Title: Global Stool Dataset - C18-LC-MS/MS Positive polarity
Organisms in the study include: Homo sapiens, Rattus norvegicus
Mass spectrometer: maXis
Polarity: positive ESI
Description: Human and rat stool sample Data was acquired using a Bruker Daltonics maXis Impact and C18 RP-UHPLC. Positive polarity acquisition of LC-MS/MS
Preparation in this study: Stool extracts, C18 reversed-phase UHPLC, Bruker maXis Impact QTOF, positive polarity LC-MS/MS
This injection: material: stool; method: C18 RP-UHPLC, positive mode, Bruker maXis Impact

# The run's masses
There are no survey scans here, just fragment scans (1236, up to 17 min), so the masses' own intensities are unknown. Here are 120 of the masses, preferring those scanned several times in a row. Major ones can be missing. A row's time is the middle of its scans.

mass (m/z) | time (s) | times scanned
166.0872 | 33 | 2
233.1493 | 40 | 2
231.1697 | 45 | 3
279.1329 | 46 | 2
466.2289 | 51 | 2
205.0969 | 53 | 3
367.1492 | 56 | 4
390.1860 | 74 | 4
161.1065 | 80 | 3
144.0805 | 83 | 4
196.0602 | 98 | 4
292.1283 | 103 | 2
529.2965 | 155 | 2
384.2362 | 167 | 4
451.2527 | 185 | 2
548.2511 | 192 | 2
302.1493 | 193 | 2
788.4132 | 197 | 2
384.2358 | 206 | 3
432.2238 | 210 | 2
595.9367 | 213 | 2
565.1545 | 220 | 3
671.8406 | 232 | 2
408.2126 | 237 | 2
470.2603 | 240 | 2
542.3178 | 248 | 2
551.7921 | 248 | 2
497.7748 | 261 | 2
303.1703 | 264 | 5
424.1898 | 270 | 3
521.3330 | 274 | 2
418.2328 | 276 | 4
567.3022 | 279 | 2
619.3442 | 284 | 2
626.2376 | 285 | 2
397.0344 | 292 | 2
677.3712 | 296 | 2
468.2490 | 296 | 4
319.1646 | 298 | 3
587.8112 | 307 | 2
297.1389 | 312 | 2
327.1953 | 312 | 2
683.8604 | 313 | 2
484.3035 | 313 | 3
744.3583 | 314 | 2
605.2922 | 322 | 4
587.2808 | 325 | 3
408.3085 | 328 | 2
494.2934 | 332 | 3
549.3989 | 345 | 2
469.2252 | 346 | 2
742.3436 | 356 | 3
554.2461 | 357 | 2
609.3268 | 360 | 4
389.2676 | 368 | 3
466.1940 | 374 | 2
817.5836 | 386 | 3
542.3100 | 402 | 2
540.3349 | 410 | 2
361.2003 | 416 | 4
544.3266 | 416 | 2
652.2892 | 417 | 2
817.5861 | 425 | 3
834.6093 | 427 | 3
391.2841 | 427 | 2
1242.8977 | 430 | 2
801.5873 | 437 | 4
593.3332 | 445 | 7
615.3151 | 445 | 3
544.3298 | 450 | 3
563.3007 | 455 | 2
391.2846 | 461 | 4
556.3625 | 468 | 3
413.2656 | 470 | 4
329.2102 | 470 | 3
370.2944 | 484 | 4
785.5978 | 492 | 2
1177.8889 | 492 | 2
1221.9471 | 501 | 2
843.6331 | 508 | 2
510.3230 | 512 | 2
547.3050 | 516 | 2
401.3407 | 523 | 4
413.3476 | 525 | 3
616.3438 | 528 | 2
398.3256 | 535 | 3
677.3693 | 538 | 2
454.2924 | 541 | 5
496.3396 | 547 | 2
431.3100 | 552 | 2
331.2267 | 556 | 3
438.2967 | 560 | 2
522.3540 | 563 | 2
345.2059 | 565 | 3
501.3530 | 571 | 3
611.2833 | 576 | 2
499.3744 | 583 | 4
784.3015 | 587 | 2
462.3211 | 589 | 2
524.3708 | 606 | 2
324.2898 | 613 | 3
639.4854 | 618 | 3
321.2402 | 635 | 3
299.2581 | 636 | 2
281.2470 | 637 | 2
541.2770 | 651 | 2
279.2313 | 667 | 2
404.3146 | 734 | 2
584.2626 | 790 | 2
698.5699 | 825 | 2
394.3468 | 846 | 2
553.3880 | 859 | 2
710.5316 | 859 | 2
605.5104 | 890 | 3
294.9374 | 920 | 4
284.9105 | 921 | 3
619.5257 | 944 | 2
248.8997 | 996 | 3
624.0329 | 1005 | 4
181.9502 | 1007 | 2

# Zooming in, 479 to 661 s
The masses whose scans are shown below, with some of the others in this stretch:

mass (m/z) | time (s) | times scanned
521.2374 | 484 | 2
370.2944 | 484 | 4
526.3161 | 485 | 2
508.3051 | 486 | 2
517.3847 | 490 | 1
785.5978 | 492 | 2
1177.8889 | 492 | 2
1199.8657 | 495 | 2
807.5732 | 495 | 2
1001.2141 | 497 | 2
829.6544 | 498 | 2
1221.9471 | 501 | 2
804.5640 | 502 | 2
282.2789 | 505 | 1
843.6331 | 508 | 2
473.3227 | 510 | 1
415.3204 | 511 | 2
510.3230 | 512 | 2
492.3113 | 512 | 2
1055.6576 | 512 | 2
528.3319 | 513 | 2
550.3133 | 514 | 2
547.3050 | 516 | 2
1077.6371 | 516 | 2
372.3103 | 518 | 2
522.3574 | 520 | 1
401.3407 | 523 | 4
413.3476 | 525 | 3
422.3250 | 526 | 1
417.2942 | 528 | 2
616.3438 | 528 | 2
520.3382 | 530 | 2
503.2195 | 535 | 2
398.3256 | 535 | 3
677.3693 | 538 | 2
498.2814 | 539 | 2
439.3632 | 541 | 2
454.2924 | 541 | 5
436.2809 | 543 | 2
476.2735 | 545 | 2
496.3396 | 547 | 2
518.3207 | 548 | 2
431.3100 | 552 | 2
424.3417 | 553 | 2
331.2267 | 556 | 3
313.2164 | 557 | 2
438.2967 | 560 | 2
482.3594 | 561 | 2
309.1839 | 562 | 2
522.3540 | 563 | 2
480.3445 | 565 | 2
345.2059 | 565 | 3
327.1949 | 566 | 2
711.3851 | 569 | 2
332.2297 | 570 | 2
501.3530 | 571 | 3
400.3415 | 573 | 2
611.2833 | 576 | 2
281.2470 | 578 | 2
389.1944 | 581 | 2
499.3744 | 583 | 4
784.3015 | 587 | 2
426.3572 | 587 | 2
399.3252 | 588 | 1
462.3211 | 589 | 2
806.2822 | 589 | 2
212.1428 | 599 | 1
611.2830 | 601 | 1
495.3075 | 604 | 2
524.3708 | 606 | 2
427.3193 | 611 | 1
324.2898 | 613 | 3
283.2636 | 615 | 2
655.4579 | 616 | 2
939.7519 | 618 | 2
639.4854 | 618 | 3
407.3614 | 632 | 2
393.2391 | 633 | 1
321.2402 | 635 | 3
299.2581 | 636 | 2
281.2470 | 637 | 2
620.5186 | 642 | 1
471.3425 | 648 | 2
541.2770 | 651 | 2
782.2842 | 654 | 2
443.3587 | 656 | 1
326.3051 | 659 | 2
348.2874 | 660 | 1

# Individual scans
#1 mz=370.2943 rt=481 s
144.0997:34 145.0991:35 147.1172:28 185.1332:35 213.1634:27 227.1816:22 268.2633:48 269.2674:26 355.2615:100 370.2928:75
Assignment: Best ion formula, uncertain: C21H40NO4+. This scan alone may not settle the call. Some main peaks are unassigned, so the spectrum may be mixed.

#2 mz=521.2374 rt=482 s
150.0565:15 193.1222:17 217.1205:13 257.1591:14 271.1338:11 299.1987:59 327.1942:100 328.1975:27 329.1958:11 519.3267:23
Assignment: Likely formula C27H36O10 ([M+H]+, ion C27H37O10+).
Candidates for C27H36O10 [M+H]+, with the chance of each:
  CCCCCc1cc(O)c2c(c1)OC(C)(C)C1CCC(C(=O)OC3OC(C(=O)O)C(O)C(O)C3O)=CC21, p=0.34
  something else, p=0.66

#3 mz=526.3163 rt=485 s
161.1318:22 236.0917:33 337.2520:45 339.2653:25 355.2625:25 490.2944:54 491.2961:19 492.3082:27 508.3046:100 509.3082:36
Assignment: Best ion formula, uncertain: C31H44NO6+. Class: Steroids and steroid derivatives.

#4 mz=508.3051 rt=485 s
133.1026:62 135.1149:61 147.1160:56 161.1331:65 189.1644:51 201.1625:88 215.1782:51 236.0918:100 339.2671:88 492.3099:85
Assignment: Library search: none. Formula: undetermined. Small ions: 147.1160 C11H15+.

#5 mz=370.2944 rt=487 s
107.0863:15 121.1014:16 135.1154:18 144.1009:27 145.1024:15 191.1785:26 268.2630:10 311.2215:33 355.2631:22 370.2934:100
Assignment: Best ion formula, uncertain: C21H40NO4+.

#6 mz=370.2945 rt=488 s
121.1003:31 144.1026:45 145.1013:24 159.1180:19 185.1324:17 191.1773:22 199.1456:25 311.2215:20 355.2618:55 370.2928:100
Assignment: Best ion formula, uncertain: C21H40NO4+.

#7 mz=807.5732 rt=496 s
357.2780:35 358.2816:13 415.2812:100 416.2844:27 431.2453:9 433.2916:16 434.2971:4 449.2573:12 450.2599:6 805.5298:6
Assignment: Composition C48H80NaO8+; not identified further.

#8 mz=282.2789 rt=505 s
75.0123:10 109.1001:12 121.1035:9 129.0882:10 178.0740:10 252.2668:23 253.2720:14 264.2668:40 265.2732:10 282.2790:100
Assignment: Composition C18H36NO+; not identified further.

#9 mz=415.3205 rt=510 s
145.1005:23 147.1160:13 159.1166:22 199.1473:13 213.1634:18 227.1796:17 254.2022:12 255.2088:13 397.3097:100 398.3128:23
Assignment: Composition C27H43O3+; not identified further. Class: Steroids and steroid derivatives.

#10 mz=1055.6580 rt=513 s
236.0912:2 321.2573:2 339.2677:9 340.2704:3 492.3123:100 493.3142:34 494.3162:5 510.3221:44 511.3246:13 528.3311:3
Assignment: Composition C62H91N2O12+; not identified further.

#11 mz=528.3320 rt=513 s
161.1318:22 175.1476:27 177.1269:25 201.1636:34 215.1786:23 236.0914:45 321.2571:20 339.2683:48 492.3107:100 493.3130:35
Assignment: Likely formula C31H45NO6 ([M+H]+, ion C31H46NO6+).
Candidates for C31H45NO6 [M+H]+, with the chance of each:
  CC(CCC(=O)Nc1ccc(O)c(C(=O)O)c1)C1CCC2C3CCC4CC(O)CCC4(C)C3CC(O)C12C (in silico), p=0.18
  CC(CCC(=O)Nc1ccc(O)c(C(=O)O)c1)C1CCC2C3C(O)CC4CC(O)CCC4(C)C3CCC12C, p=0.06
  something else, p=0.76

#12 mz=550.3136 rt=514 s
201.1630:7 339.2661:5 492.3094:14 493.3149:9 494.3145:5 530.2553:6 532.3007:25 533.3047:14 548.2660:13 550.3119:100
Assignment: Elutes with scan 11, and the two masses fit one molecule, C31H45NO6, as [M+H]+ there and [M+Na]+ here. That would make the ion C31H45NNaO6+.
Candidates for C31H45NO6 [M+Na]+, with the chance of each:
  CC(CCC(=O)Nc1ccc(O)c(C(=O)O)c1)C1CCC2C3CCC4CC(O)CCC4(C)C3CC(O)C12C (in silico), p=0.15
  CC(CCC(=O)Nc1ccc(O)c(C(=O)O)c1)C1CCC2C3C(O)CC4CC(O)CCC4(C)C3CCC12C, p=0.05
  something else, p=0.80

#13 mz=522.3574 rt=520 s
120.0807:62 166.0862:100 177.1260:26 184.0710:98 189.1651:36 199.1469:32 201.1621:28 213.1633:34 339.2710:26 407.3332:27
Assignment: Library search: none. Formula: undetermined. Small ions: 120.0807 C8H10N+.

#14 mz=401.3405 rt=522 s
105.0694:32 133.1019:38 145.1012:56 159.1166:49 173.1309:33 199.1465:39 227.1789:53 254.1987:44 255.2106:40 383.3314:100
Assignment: Composition C27H45O2+; not identified further.
Candidates, with the chance of each:
  cholest-5-ene-3beta,7alpha,26-triol, CC(CO)CCCC(C)C1CCC2C3C(O)C=C4CC(O)CCC4(C)C3CCC12C as [M+H-H2O]+, p=0.07
  Cholesta-5,7-diene-1,3-diol, CC(C)CCCC(C)C1CCC2C3=CC=C4CC(O)CC(O)C4(C)C3CCC21C as [M+H]+, p=0.07
  5beta-cholestane-3alpha,7alpha,12alpha,26-tetrol, CC(CO)CCCC(C)C1CCC2C3C(O)CC4CC(O)CCC4(C)C3CC(O)C12C as [M+H-2H2O]+, p=0.03
  something else, p=0.83

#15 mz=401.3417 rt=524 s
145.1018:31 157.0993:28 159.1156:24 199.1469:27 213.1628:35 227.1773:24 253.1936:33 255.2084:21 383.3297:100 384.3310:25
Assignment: Composition C27H45O2+; not identified further. Class: Steroids and steroid derivatives.

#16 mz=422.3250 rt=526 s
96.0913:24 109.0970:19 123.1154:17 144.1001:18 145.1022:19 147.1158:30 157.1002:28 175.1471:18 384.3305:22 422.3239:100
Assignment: Best ion formula, uncertain: C25H44NO4+. Some main peaks are unassigned, so the spectrum may be mixed.

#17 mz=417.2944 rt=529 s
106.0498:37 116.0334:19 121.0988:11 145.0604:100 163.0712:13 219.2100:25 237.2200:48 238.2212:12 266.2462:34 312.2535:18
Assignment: Likely formula C21H40N2O6 ([M+H]+, ion C21H41N2O6+). Class: Carboxylic acids and derivatives.
Candidates for C21H40N2O6 [M+H]+, with the chance of each:
  CCCCCCCCCCCCCC(O)CC(=O)NCC(=O)NC(CO)C(=O)O (in silico), p=0.18
  CC(C)CCCCCCCCCCC(O)CC(=O)NCC(=O)NC(CO)C(=O)O (in silico), p=0.04
  something else, p=0.78

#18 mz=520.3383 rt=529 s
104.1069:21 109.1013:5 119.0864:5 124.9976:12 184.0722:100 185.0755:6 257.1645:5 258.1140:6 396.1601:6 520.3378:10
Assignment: lysophosphatidylcholine; LPC 18:2; C26H50NO7P; [M+H]+.

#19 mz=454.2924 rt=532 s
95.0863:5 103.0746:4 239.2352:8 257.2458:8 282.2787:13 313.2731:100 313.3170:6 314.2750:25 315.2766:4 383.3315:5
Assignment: Fragments are those of a lysophosphatidylethanolamine. Mass fits LPE 16:0, C21H44NO7P, as [M+H]+.

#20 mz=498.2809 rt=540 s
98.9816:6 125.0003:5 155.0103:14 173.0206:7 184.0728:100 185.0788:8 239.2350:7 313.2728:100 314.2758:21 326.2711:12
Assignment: Tentatively the lipid LPS 16:0 (C22H44NO9P, [M+H]+).

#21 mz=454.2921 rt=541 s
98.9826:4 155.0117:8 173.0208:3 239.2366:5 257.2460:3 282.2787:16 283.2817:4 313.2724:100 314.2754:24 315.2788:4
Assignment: lysophosphatidylethanolamine; LPE 16:0; C21H44NO7P; [M+H]+.

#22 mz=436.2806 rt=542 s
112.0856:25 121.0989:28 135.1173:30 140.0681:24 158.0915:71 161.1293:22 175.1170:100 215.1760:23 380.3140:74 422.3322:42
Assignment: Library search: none. Formula: undetermined. Small ions: 158.0915 C6H12N3O2+, 135.1173 C10H15+.

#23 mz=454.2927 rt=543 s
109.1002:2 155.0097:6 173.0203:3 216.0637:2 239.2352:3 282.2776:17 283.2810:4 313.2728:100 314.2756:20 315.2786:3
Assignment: [M+H]+ of LPE 16:0, C21H44NO7P (rule-based lipid annotation). The spectrum gives chain length, not branching or attachment site.

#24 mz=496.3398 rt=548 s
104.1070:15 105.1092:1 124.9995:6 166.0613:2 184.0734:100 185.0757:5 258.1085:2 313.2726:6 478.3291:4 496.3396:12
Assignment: Fragments are those of a lysophosphatidylcholine. Mass fits LPC 16:0, C24H50NO7P, as [M+H]+.

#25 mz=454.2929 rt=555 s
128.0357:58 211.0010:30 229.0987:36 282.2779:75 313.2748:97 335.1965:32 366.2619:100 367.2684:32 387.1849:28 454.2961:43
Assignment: Fragments are those of a lysophosphatidylethanolamine. Mass fits LPE 16:0, C21H44NO7P, as [M+H]+. The spectrum gives chain length, not branching or attachment site.

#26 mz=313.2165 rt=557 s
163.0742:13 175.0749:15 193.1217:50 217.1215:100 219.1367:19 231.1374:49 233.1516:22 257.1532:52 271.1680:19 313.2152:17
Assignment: Composition C21H29O2+; not identified further.
Candidates for C21H30O3 [M+H-H2O]+, with the chance of each:
  11-Hydroxy-THC, CCCCCc1cc(O)c2c(c1)OC(C)(C)C1CCC(CO)=CC21, p=0.31
  7-Hydroxycannabidiol, C=C(C)C1CCC(CO)=CC1c1c(O)cc(CCCCC)cc1O, p=0.14
  Cannabielsoin, C=C(C)C1CCC(C)(O)C2Oc3cc(CCCCC)cc(O)c3C12, p=0.12
  6beta-hydroxycannabidiol, C=C(C)C1CC(O)C(C)=CC1c1c(O)cc(CCCCC)cc1O, p=0.09
  CCCCCc1cc(O)c2c(c1)OC(C)(CC(O)C=C(C)C)C=C2, p=0.06
  something else, p=0.28

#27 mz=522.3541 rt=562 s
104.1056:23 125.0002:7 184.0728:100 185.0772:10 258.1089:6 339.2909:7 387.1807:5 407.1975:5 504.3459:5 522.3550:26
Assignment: Level 3: LPC 18:1 | C26H52NO7P | [M+H]+.

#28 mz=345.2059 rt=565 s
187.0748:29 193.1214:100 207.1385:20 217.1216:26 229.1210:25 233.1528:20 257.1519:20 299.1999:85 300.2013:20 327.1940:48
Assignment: [M+H]+ of C21H28O4. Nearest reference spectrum 11-Nor-9-carboxy-.DELTA.9-THC, CCCCCc1cc(O)c2c(c1)OC(C)(C)C1CCC(C(=O)O)=CC21; the fit is partial, so an isomer is as likely. Compound class: Benzopyrans.

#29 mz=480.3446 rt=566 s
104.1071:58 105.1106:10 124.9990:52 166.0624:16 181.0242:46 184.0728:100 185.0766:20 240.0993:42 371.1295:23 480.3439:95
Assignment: Likely formula C24H50NO6P ([M+H]+, ion C24H51NO6P+). Class: Glycerophospholipids.

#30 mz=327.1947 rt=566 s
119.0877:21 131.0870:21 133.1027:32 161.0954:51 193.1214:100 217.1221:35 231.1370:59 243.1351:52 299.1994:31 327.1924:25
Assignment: Comes out with scan 28, and the two masses fit one molecule, C21H28O4, as [M+H]+ there and [M+H-H2O]+ here. That would make the ion C21H27O3+.

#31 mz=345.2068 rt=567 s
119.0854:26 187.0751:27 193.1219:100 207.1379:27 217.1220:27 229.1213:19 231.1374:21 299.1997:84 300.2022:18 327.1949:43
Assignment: C21H28O4, [M+H]+: 11-Nor-9-carboxy-.DELTA.9-THC or an isomer (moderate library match). CCCCCc1cc(O)c2c(c1)OC(C)(C)C1CCC(C(=O)O)=CC21

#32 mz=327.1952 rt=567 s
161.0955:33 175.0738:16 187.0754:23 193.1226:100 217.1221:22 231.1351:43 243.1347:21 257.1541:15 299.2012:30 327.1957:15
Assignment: Appears at about the same time as scan 28, and the two masses fit one molecule, C21H28O4, as [M+H]+ there and [M+H-H2O]+ here. The ion is then C21H27O3+.

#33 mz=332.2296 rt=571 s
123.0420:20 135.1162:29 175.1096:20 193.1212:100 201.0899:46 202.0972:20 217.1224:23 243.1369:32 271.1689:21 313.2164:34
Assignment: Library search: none. Formula: undetermined. Small ions: 135.1162 C10H15+.

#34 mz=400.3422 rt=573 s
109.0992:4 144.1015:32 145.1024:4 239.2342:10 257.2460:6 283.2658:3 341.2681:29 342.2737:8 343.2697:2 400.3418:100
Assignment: Composition C23H46NO4+; not identified further. Class: Fatty Acyls.

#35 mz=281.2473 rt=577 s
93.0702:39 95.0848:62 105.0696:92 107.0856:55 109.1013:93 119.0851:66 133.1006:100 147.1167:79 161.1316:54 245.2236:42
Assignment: Composition C18H33O2+; not identified further.

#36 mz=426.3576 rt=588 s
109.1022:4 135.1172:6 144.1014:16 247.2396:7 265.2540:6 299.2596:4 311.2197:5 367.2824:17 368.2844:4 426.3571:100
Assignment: Composition C25H48NO4+; not identified further.

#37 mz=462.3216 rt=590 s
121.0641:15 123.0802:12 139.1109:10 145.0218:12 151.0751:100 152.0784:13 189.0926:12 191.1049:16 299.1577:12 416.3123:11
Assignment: Composition C27H44NO5+; not identified further.

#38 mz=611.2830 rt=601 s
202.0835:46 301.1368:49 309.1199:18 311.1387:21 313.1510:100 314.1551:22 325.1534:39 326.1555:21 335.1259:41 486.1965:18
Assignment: Likely formula C33H40N4O6 ([M+Na]+, ion C33H40N4NaO6+). This scan alone may not settle the call.
Candidates for C33H40N4O6 [M+Na]+, with the chance of each:
  C=CC1=C(C)C(Cc2[nH]c(Cc3[nH]c(CC4NC(=O)C(C)=C4C=C)c(C)c3CCC(=O)O)c(CCC(=O)O)c2C)NC1=O, p=0.23
  something else, p=0.77

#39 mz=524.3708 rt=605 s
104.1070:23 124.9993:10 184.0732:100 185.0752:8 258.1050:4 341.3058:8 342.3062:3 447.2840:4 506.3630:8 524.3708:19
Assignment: LPC 18:0, C26H54NO7P, [M+H]+; lysophosphatidylcholine by its class-specific fragments.

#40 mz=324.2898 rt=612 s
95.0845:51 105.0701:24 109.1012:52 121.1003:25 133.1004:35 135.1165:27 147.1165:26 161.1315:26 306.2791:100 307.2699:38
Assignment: Composition C20H38NO2+; not identified further.

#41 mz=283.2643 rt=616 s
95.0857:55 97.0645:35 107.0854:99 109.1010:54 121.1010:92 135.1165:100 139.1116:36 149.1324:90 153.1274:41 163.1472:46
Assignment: Likely formula C18H34O2 ([M+H]+, ion C18H35O2+). Class: Fatty Acyls.

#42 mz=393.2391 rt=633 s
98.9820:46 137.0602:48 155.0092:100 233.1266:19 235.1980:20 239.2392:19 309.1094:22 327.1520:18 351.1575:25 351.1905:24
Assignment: Best ion formula, uncertain: C19H38O6P+. Some main peaks are unassigned, so the spectrum may be mixed.

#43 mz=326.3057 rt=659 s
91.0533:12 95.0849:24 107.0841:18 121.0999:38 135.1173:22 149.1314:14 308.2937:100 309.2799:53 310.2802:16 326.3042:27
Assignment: Composition C20H40NO2+; not identified further.

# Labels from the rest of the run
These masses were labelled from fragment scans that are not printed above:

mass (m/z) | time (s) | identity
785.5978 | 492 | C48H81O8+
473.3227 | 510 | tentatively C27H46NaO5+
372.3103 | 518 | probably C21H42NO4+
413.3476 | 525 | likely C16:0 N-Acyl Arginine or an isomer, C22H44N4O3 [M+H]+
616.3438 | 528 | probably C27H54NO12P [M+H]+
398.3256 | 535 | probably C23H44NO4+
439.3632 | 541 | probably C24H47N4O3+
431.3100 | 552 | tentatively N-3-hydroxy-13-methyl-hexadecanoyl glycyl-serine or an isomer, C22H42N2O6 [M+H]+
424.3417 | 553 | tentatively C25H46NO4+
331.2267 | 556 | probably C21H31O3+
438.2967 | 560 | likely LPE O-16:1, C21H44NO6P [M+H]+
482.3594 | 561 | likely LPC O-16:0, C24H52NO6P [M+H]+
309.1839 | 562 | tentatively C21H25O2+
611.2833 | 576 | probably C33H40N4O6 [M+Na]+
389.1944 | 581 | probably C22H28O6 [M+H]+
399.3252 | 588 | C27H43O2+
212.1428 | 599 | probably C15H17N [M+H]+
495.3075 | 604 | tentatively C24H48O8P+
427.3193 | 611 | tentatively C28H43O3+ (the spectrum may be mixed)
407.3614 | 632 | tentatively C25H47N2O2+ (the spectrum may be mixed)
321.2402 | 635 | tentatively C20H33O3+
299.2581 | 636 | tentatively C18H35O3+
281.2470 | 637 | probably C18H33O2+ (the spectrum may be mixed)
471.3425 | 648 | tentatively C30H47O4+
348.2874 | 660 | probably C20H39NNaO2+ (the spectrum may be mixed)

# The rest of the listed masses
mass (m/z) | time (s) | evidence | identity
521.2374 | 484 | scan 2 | probably C27H36O10 [M+H]+
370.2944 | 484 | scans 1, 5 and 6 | tentatively C21H40NO4+ (the spectrum may be mixed)
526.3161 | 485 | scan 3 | tentatively C31H44NO6+
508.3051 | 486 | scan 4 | unassigned
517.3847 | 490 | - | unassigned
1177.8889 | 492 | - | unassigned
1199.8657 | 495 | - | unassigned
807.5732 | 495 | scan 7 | C48H80NaO8+
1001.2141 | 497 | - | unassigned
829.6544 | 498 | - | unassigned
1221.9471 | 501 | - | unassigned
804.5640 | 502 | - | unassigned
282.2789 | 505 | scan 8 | probably C18H36NO+
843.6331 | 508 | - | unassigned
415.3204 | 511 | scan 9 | C27H43O3+
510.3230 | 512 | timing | probably [M+H-H2O]+ of the molecule that gives 528.3319 (C31H45NO6)
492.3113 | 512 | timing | probably [M+H-2H2O]+ of the molecule that gives 528.3319 (C31H45NO6)
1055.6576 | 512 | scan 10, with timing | probably [2M+H]+ of the molecule that gives 528.3319 (C31H45NO6)
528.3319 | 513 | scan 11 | probably C31H45NO6 [M+H]+
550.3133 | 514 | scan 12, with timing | probably [M+Na]+ of the molecule that gives 528.3319 (C31H45NO6)
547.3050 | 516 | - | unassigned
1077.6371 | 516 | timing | probably [2M+Na]+ of the molecule that gives 528.3319 (C31H45NO6)
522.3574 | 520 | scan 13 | unassigned
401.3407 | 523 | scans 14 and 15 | C27H45O2+
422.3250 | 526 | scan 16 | tentatively C25H44NO4+ (the spectrum may be mixed)
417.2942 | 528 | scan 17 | probably C21H40N2O6 [M+H]+
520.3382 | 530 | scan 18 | LPC 18:2, C26H50NO7P [M+H]+
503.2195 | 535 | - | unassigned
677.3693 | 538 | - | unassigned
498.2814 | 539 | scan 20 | tentatively LPS 16:0, C22H44NO9P [M+H]+
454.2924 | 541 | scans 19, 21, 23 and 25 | LPE 16:0, C21H44NO7P [M+H]+
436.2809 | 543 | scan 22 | unassigned
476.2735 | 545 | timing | probably [M+Na]+ of the molecule that gives 454.2924 (LPE 16:0)
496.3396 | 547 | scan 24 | LPC 16:0, C24H50NO7P [M+H]+
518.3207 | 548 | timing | probably [M+Na]+ of the molecule that gives 496.3396 (LPC 16:0)
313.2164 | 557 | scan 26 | C21H29O2+
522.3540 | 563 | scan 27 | LPC 18:1, C26H52NO7P [M+H]+
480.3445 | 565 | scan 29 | probably C24H50NO6P [M+H]+
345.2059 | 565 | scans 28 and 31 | tentatively 11-Nor-9-carboxy-.DELTA.9-THC or an isomer, C21H28O4 [M+H]+
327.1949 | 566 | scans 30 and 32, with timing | probably [M+H-H2O]+ of the molecule that gives 345.2059 (tentatively 11-Nor-9-carboxy-.DELTA.9-THC or an isomer)
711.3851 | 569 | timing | probably [2M+Na]+ of the molecule that gives 345.2059 (tentatively 11-Nor-9-carboxy-.DELTA.9-THC or an isomer)
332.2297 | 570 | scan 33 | unassigned
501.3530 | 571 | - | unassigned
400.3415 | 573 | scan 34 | C23H46NO4+
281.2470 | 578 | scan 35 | C18H33O2+
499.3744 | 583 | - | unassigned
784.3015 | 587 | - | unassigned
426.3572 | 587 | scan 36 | C25H48NO4+
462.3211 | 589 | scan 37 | C27H44NO5+
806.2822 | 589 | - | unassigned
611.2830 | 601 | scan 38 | probably C33H40N4O6 [M+Na]+
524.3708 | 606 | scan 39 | LPC 18:0, C26H54NO7P [M+H]+
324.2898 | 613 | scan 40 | C20H38NO2+
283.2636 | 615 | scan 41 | probably C18H34O2 [M+H]+
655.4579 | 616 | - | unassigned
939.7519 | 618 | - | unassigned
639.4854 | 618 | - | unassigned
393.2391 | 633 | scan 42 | tentatively C19H38O6P+ (the spectrum may be mixed)
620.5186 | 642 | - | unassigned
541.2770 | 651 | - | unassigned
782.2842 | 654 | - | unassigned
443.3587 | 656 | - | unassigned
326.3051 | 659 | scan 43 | C20H40NO2+

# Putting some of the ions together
- At 513 s, 6 masses probably come from one molecule, C31H45NO6: 528.3319 [M+H]+, 550.3133 [M+Na]+, 510.3230 [M+H-H2O]+, 492.3113 [M+H-2H2O]+, 1055.6576 [2M+H]+ and 1077.6371 [2M+Na]+.
- At 541 s, 2 masses probably come from one molecule, LPE 16:0 (C21H44NO7P): 454.2924 [M+H]+ and 476.2735 [M+Na]+.
- At 547 s, 2 masses probably come from one molecule, LPC 16:0 (C24H50NO7P): 496.3396 [M+H]+ and 518.3207 [M+Na]+.
- At 565 s, 3 masses probably come from one molecule, tentatively 11-Nor-9-carboxy-.DELTA.9-THC or an isomer (C21H28O4): 345.2059 [M+H]+, 327.1949 [M+H-H2O]+ and 711.3851 [2M+Na]+.